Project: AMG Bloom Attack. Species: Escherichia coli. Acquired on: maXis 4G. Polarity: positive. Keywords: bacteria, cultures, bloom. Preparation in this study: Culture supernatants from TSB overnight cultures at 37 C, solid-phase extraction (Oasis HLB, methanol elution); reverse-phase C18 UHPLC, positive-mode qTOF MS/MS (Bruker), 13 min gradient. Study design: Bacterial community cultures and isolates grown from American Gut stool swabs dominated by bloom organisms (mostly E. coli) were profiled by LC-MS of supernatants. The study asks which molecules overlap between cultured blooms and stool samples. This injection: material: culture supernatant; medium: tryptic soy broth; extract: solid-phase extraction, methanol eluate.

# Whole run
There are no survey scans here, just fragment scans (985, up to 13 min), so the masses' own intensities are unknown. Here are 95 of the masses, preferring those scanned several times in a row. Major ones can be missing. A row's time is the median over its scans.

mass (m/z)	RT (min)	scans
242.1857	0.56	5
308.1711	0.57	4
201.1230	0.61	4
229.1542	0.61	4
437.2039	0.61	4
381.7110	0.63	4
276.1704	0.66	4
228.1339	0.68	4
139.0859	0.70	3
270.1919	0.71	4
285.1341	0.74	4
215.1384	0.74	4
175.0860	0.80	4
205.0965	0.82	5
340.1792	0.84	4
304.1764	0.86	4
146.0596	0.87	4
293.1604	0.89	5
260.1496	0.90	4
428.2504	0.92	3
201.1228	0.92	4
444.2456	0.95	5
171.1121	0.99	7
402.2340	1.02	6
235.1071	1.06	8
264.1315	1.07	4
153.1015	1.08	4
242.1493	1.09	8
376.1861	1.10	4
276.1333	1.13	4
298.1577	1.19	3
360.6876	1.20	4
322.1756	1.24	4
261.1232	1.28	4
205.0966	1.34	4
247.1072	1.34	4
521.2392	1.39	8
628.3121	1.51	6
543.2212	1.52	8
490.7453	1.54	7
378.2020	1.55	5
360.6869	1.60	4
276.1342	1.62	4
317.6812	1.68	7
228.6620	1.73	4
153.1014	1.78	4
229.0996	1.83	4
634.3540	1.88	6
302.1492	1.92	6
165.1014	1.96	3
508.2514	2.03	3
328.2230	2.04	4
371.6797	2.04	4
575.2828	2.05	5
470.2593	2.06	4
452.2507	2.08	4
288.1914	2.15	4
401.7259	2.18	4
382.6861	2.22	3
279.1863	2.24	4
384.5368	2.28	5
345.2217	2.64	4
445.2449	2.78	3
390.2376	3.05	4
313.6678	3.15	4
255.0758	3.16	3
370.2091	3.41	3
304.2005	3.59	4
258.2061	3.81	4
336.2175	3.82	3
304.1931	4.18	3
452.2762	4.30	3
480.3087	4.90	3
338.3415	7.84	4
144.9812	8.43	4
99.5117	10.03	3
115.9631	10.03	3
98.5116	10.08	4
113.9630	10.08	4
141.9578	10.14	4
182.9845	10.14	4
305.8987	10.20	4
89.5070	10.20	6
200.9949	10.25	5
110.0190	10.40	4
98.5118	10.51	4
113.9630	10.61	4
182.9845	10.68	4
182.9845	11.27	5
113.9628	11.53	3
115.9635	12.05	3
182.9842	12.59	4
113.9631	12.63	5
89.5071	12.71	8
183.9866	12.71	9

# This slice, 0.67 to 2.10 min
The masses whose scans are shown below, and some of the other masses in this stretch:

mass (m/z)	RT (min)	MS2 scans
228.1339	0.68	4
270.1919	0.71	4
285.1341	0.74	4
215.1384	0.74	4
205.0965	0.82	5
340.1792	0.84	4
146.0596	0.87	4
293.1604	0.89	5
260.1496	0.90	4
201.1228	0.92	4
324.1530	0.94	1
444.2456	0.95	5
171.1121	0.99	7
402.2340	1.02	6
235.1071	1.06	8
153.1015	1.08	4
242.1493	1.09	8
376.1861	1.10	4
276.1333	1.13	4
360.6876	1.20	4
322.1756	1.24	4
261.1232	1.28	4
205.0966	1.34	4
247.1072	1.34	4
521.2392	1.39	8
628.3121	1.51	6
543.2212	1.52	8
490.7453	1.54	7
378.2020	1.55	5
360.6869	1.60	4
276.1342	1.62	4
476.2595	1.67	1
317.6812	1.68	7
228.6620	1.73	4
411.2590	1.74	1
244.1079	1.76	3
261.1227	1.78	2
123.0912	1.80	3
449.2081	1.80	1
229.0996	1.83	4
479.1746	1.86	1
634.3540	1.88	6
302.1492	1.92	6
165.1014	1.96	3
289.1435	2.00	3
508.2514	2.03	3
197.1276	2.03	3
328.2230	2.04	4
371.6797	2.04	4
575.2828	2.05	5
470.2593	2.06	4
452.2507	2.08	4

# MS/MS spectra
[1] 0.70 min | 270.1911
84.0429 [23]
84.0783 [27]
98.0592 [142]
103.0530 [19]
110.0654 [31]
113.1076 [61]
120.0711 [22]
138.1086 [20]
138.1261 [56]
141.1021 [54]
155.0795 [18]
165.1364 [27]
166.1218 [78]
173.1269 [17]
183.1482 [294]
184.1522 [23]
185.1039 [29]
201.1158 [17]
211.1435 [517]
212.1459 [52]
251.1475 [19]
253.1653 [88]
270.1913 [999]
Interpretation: [M+H]+ of C12H23N5O2; a weak lead is cyclo(L-Leu-Arg), CC(C)CC1NC(=O)C(CCCNC(=N)N)NC1=O or something close to it. Likely class: Carboxylic acids and derivatives.
Chance of each structure for C12H23N5O2 [M+H]+: cyclo(L-Leu-Arg), CC(C)CC1NC(=O)C(CCCNC(=N)N)NC1=O 0.44; CCC(C)C1NC(=O)C(CCCNC(=N)N)NC1=O (in silico) 0.07; something else 0.49
Peak assignments: 98.0592 = C5H8NO+; 113.1076 = C6H13N2+; 138.1261 = C9H16N+; 141.1021 = C7H13N2O+; 165.1364 = C10H17N2+; 166.1218 = C10H16NO+; 183.1482 = C10H19N2O+; 185.1039 = C7H13N4O2+; 211.1435 = C11H19N2O2+; 253.1653 = C12H21N4O2+; 270.1913 = C12H24N5O2+ (precursor)

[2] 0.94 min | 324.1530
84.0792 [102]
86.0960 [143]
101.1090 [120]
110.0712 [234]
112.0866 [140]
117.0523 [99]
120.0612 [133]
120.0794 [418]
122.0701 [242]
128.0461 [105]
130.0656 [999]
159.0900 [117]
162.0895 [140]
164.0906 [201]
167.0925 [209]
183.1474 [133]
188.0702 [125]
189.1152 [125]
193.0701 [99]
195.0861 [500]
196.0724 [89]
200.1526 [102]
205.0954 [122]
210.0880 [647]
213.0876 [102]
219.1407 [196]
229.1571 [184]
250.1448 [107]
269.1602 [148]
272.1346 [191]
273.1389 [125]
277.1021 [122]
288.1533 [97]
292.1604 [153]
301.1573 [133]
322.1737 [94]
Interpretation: Fragments with one fitting formula: 86.0960 C5H12N+, 84.0792 C5H10N+. Tentative formulas, best first: C15H22N3O5+ 0.11. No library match.

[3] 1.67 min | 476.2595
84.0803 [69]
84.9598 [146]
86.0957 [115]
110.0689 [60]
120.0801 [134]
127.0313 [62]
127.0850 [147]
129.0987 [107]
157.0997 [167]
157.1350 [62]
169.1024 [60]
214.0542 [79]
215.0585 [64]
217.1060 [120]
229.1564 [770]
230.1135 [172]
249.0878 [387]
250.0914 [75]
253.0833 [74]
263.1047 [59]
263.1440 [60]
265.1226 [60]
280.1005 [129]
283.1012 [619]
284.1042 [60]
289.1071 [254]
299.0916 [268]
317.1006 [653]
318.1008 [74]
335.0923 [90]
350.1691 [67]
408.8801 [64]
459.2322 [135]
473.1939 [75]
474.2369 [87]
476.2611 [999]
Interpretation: Mass differences fit NH3 to 459.2322. Fragments with one fitting formula: 86.0957 C5H12N+, 84.0803 C5H10N+. Possible markers: 86.0957 (leucine or isoleucine immonium). Formula: undetermined. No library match.

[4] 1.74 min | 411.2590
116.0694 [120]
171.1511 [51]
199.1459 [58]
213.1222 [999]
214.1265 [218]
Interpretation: [M+H]+ of C20H34N4O5; probably CC(C)C(N)C(=O)NC(C(=O)N1CCCC1C(=O)N1CCCC1C(=O)O)C(C)C or a near isomer. Likely class: Polypeptides.
Peak assignments: 116.0694 = C5H10NO2+; 199.1459 = C15H19+; 213.1222 = C10H17N2O3+

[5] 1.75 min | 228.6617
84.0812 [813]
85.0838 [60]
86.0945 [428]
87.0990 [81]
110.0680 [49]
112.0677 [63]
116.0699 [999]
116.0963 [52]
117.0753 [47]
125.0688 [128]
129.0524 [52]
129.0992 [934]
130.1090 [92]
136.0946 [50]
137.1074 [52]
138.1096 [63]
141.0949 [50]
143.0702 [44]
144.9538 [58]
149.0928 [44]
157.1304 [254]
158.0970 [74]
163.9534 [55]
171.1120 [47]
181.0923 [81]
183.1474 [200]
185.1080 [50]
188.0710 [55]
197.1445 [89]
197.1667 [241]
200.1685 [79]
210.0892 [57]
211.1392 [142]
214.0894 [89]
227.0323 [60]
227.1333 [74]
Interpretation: Formula: undetermined. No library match.

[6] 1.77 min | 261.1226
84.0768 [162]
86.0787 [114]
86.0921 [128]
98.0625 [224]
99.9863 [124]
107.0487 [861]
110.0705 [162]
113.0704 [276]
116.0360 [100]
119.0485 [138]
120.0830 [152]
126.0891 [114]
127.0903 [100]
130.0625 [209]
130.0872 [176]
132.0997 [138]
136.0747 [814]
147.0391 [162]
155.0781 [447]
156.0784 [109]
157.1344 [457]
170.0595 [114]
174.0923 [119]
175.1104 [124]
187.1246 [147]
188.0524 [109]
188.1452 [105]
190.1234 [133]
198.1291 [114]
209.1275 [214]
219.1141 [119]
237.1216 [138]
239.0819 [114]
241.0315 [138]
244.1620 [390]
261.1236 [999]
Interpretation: [M+H]+ of C14H16N2O3; a weak lead is cyclo(tyrosyl-prolyl), O=C1NC(Cc2ccc(O)cc2)C(=O)N2CCCC12 or something close to it.

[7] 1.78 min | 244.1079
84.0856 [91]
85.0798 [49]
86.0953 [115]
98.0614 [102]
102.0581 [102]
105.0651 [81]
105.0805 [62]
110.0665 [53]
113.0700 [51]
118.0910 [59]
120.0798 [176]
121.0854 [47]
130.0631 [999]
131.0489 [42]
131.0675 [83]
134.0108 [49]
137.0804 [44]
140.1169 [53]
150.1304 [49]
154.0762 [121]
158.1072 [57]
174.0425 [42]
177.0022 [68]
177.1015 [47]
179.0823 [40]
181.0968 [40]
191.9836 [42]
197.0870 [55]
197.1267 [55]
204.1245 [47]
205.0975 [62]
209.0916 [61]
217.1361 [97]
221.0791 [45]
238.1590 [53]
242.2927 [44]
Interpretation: Ion formula probably C13H14N3O2+.
Peak assignments: 98.0614 = C5H8NO+; 105.0651 = C3H9N2O2+; 113.0700 = C5H9N2O+; 120.0798 = C8H10N+; 130.0631 = C9H8N+; 131.0489 = C9H7O+; 177.1015 = C10H13N2O+; 205.0975 = C11H13N2O2+

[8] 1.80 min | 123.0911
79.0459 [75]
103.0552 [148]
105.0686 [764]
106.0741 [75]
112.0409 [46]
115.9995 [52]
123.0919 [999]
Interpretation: The ion is C7H11N2+. May be an in-source fragment.

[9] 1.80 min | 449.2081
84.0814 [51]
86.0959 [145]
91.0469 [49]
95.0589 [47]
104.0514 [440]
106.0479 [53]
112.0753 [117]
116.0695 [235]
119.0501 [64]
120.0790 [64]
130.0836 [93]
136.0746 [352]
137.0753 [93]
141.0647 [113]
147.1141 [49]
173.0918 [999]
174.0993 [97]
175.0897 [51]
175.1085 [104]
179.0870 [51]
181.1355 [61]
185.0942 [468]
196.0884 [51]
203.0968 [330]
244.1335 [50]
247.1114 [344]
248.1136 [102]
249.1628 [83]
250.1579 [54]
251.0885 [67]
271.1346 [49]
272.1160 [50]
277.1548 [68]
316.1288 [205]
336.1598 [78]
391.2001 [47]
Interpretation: C18H33N4O7S+; most likely C18H32N4O7S as [M+H]+. No structure assigned.
Chance of each structure for C18H32N4O7S [M+H]+: CSCCC(NC(=O)C(NC(=O)C(N)C(C)O)C(C)O)C(=O)N1CCCC1C(=O)O 0.18; something else 0.82
Peak assignments: 84.0814 = C5H10N+; 86.0959 = C5H12N+; 95.0589 = C5H7N2+; 104.0514 = C4H10NS+; 112.0753 = C6H10NO+; 116.0695 = C5H10NO2+; 119.0501 = C8H7O+; 120.0790 = C8H10N+; 136.0746 = C8H10NO+; 141.0647 = C6H9N2O2+; 173.0918 = C7H13N2O3+; 175.0897 = C7H15N2OS+; 175.1085 = C7H15N2O3+; 179.0870 = C11H15S+; 196.0884 = C9H14N3S+; 247.1114 = C10H19N2O3S+; 249.1628 = C11H25N2O2S+; 250.1579 = C10H24N3O2S+; 272.1160 = C9H22NO6S+; 391.2001 = C16H31N4O5S+

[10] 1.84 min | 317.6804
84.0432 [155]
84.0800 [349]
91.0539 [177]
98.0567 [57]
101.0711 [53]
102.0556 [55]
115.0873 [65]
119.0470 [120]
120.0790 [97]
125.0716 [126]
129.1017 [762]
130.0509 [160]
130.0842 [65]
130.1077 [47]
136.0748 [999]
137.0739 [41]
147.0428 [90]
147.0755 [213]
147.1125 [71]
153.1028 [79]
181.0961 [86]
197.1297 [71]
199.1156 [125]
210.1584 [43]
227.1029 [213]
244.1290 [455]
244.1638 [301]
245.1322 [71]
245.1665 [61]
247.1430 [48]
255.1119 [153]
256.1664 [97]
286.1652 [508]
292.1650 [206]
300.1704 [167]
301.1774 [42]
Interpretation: Fragments with one fitting formula: 115.0873 C5H11N2O+, 102.0556 C4H8NO2+, 101.0711 C4H9N2O+, 84.0800 C5H10N+. Possible markers: 84.0800 (lysine or pipecolate immonium). Formula: undetermined. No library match.

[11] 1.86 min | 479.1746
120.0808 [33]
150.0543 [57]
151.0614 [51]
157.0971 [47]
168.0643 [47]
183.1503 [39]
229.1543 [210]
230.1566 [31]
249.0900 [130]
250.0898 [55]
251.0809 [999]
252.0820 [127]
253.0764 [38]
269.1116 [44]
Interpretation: [2M+Na]+ of C10H16N2O2S; a weak lead is cyclo(methionylpropyl), CSCCC1NC(=O)C2CCCN2C1=O or something close to it. Another ion of the same compound would help confirm this.
Peak assignments: 150.0543 = C8H8NO2+

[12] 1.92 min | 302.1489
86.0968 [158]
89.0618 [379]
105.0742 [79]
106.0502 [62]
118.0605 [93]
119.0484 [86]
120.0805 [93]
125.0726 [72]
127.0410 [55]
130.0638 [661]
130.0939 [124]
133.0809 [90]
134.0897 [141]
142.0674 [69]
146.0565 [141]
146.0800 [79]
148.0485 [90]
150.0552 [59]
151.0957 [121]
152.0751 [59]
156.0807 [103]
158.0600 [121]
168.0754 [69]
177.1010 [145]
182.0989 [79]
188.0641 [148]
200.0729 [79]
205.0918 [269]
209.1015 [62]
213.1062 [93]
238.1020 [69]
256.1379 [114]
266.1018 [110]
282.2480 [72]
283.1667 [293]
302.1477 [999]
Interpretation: Ion formula probably C16H20N3O3+. A better scan would help confirm this.

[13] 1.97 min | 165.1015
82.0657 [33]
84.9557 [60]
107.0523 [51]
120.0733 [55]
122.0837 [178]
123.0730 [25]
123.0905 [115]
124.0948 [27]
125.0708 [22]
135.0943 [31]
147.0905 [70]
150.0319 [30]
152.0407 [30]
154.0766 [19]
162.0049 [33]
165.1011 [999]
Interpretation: Ion formula probably C9H13N2O+.
Peak assignments: 82.0657 = C5H8N+; 123.0905 = C7H11N2+; 125.0708 = C6H9N2O+; 147.0905 = C9H11N2+; 165.1011 = C9H13N2O+ (precursor)

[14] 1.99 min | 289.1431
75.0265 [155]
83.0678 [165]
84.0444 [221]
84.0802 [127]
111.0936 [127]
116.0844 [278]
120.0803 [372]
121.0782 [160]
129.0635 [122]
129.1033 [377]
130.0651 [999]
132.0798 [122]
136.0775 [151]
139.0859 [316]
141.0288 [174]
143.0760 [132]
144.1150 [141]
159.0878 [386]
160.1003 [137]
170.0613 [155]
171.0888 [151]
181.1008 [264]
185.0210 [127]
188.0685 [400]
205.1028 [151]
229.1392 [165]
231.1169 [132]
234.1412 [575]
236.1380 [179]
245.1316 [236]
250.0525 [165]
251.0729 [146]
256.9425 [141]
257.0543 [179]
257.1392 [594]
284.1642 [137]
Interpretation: Mass differences fit C5H7NO3 to 160.1003. Fragments with one fitting formula: 130.0651 C9H8N+, 129.1033 C6H13N2O+, 84.0802 C5H10N+, 84.0444 C4H6NO+. Possible markers: 130.0651 (indole methylene), 84.0444 (glutamate or glutamine fragment). Formula: undetermined. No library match.

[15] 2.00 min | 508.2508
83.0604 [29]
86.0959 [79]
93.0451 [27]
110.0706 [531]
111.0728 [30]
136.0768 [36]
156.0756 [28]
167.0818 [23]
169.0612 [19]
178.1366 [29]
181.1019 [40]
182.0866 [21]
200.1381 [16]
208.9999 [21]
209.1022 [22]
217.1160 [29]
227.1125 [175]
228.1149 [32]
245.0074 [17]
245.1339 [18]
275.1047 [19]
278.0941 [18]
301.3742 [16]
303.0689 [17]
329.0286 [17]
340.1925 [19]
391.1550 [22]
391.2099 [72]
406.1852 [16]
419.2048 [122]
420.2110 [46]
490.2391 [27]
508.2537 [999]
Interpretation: C22H34N7O7+; most likely C22H33N7O7 as [M+H]+. No structure assigned. Likely class: Polypeptides.
Chance of each structure for C22H33N7O7 [M+H]+: CC(C)CC(NC(=O)CNC(=O)C1CCC(=O)N1)C(=O)NC(Cc1cnc[nH]1)C(=O)NC(C)C(=O)O (in silico) 0.12; CCC(C)C(NC(=O)CNC(=O)C1CCC(=O)N1)C(=O)NC(Cc1cnc[nH]1)C(=O)NC(C)C(=O)O (in silico) 0.07; something else 0.81
Peak assignments: 83.0604 = C4H7N2+; 86.0959 = C5H12N+; 93.0451 = C5H5N2+; 110.0706 = C5H8N3+; 136.0768 = C8H10NO+; 156.0756 = C6H10N3O2+; 167.0818 = C8H11N2O2+; 490.2391 = C22H32N7O6+; 508.2537 = C22H34N7O7+ (precursor)

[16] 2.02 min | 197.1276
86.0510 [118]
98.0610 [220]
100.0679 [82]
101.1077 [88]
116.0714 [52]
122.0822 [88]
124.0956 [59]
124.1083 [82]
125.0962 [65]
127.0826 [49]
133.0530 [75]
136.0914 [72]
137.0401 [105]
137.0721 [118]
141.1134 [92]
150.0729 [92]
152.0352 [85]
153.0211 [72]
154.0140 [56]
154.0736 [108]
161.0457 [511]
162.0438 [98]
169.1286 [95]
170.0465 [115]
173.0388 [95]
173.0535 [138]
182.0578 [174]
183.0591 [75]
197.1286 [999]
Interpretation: Ion formula probably C10H17N2O2+. A better scan would help confirm this.

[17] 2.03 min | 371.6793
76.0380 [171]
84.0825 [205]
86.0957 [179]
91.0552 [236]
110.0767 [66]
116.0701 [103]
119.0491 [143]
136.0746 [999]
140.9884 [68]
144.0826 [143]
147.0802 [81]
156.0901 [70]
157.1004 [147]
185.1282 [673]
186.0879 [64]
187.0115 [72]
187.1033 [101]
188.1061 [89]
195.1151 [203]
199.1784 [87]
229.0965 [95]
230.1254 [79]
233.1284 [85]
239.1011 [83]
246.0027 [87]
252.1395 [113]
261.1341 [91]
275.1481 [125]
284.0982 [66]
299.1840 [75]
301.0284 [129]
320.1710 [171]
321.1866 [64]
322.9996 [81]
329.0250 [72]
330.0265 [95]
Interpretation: Fragments with one fitting formula: 116.0701 C5H10NO2+, 86.0957 C5H12N+, 76.0380 C2H6NO2+. Possible markers: 86.0957 (leucine or isoleucine immonium). Formula: undetermined. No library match.

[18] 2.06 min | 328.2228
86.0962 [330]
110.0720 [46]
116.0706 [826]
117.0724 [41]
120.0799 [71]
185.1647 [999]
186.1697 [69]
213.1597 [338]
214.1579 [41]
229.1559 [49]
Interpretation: C16H30N3O4+; most likely C16H29N3O4 as [M+H]+. No structure assigned. Likely class: Carboxylic acids and derivatives.
Chance of each structure for C16H29N3O4 [M+H]+: Ile-Val-Pro, CCC(C)C(N)C(=O)NC(C(=O)N1CCCC1C(=O)O)C(C)C 0.10; Val-Ile-Pro, CCC(C)C(NC(=O)C(N)C(C)C)C(=O)N1CCCC1C(=O)O 0.08; Leu-Val-Pro, CC(C)CC(N)C(=O)NC(C(=O)N1CCCC1C(=O)O)C(C)C 0.06; Val-Leu-Pro, CC(C)CC(NC(=O)C(N)C(C)C)C(=O)N1CCCC1C(=O)O 0.04; something else 0.72
Peak assignments: 86.0962 = C5H12N+; 116.0706 = C5H10NO2+; 120.0799 = C8H10N+; 185.1647 = C10H21N2O+; 213.1597 = C11H21N2O2+; 214.1579 = C15H20N+

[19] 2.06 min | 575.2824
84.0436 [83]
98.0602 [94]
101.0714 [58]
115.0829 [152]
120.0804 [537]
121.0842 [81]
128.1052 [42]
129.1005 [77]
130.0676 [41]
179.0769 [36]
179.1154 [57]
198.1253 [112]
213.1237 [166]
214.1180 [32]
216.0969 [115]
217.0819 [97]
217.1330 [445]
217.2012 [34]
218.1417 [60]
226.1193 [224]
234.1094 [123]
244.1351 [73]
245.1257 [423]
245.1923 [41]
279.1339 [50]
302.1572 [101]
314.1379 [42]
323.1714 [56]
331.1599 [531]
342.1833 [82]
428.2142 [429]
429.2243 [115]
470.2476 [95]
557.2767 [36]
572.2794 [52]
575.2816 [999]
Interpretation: [M+H]+ of C27H38N6O8; probably NC(=O)CCC(NC(=O)C1CCCN1C(=O)C1CCCN1C(=O)C(N)Cc1ccccc1)C(=O)NC(CO)C(=O)O or a near isomer. Likely class: Polypeptides.
Peak assignments: 84.0436 = C4H6NO+; 98.0602 = C5H8NO+; 101.0714 = C4H9N2O+; 120.0804 = C8H10N+; 179.0769 = C4H11N4O4+; 198.1253 = C14H16N+; 213.1237 = C10H17N2O3+; 214.1180 = C9H16N3O3+; 216.0969 = C8H14N3O4+; 217.1330 = C13H17N2O+; 217.2012 = C10H25N4O+; 331.1599 = C13H23N4O6+; 429.2243 = C21H29N6O4+; 470.2476 = C22H36N3O8+; 575.2816 = C27H39N6O8+ (precursor)

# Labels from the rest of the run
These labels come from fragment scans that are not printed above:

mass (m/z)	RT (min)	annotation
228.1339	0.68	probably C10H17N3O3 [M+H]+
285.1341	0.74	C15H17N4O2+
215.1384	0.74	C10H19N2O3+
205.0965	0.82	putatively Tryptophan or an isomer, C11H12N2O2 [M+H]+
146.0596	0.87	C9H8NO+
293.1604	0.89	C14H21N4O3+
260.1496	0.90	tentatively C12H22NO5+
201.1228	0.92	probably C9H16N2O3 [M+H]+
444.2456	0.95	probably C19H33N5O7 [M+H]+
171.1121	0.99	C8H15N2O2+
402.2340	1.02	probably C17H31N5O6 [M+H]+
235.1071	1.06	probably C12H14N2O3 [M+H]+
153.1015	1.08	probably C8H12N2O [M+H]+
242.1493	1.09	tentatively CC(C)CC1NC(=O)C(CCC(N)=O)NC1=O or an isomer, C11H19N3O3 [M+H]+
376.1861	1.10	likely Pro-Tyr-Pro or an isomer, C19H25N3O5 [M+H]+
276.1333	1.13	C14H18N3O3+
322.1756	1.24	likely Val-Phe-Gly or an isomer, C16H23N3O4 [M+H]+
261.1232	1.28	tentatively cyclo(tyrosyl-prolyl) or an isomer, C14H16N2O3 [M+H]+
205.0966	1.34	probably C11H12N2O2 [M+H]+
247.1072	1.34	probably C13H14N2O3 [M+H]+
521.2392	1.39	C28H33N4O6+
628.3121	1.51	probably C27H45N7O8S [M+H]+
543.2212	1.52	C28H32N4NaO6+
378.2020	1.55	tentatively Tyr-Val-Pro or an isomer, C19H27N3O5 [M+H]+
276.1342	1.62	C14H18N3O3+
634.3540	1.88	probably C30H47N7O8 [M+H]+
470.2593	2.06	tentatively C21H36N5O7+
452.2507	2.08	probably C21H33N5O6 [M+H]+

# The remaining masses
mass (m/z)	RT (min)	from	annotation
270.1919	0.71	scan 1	tentatively cyclo(L-Leu-Arg) or an isomer, C12H23N5O2 [M+H]+
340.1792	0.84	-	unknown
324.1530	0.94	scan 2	unknown
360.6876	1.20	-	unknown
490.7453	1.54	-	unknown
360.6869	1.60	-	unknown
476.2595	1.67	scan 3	unknown
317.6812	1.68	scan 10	unknown
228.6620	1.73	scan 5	unknown
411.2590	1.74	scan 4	likely CC(C)C(N)C(=O)NC(C(=O)N1CCCC1C(=O)N1CCCC1C(=O)O)C(C)C or an isomer, C20H34N4O5 [M+H]+
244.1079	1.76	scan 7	tentatively C13H14N3O2+
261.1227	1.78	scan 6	tentatively cyclo(tyrosyl-prolyl) or an isomer, C14H16N2O3 [M+H]+
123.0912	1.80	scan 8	probably C7H11N2+
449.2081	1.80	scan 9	probably C18H32N4O7S [M+H]+
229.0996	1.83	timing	probably [M+H]+ of the molecule that gives 479.1746 (tentatively cyclo(methionylpropyl) or an isomer)
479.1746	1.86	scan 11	tentatively cyclo(methionylpropyl) or an isomer, C10H16N2O2S [2M+Na]+
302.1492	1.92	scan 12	tentatively C16H20N3O3+
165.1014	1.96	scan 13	tentatively C9H13N2O+
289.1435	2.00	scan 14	unknown
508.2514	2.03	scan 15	probably C22H33N7O7 [M+H]+
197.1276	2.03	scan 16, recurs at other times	tentatively C10H17N2O2+ (perhaps background, or a peak's tail)
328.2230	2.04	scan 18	probably C16H29N3O4 [M+H]+
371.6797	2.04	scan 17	unknown
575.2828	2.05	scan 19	likely NC(=O)CCC(NC(=O)C1CCCN1C(=O)C1CCCN1C(=O)C(N)Cc1ccccc1)C(=O)NC(CO)C(=O)O or an isomer, C27H38N6O8 [M+H]+

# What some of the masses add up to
- At 1.86 min, 2 masses probably come from one molecule, tentatively cyclo(methionylpropyl) or an isomer (C10H16N2O2S): 479.1746 [2M+Na]+ and 229.0996 [M+H]+.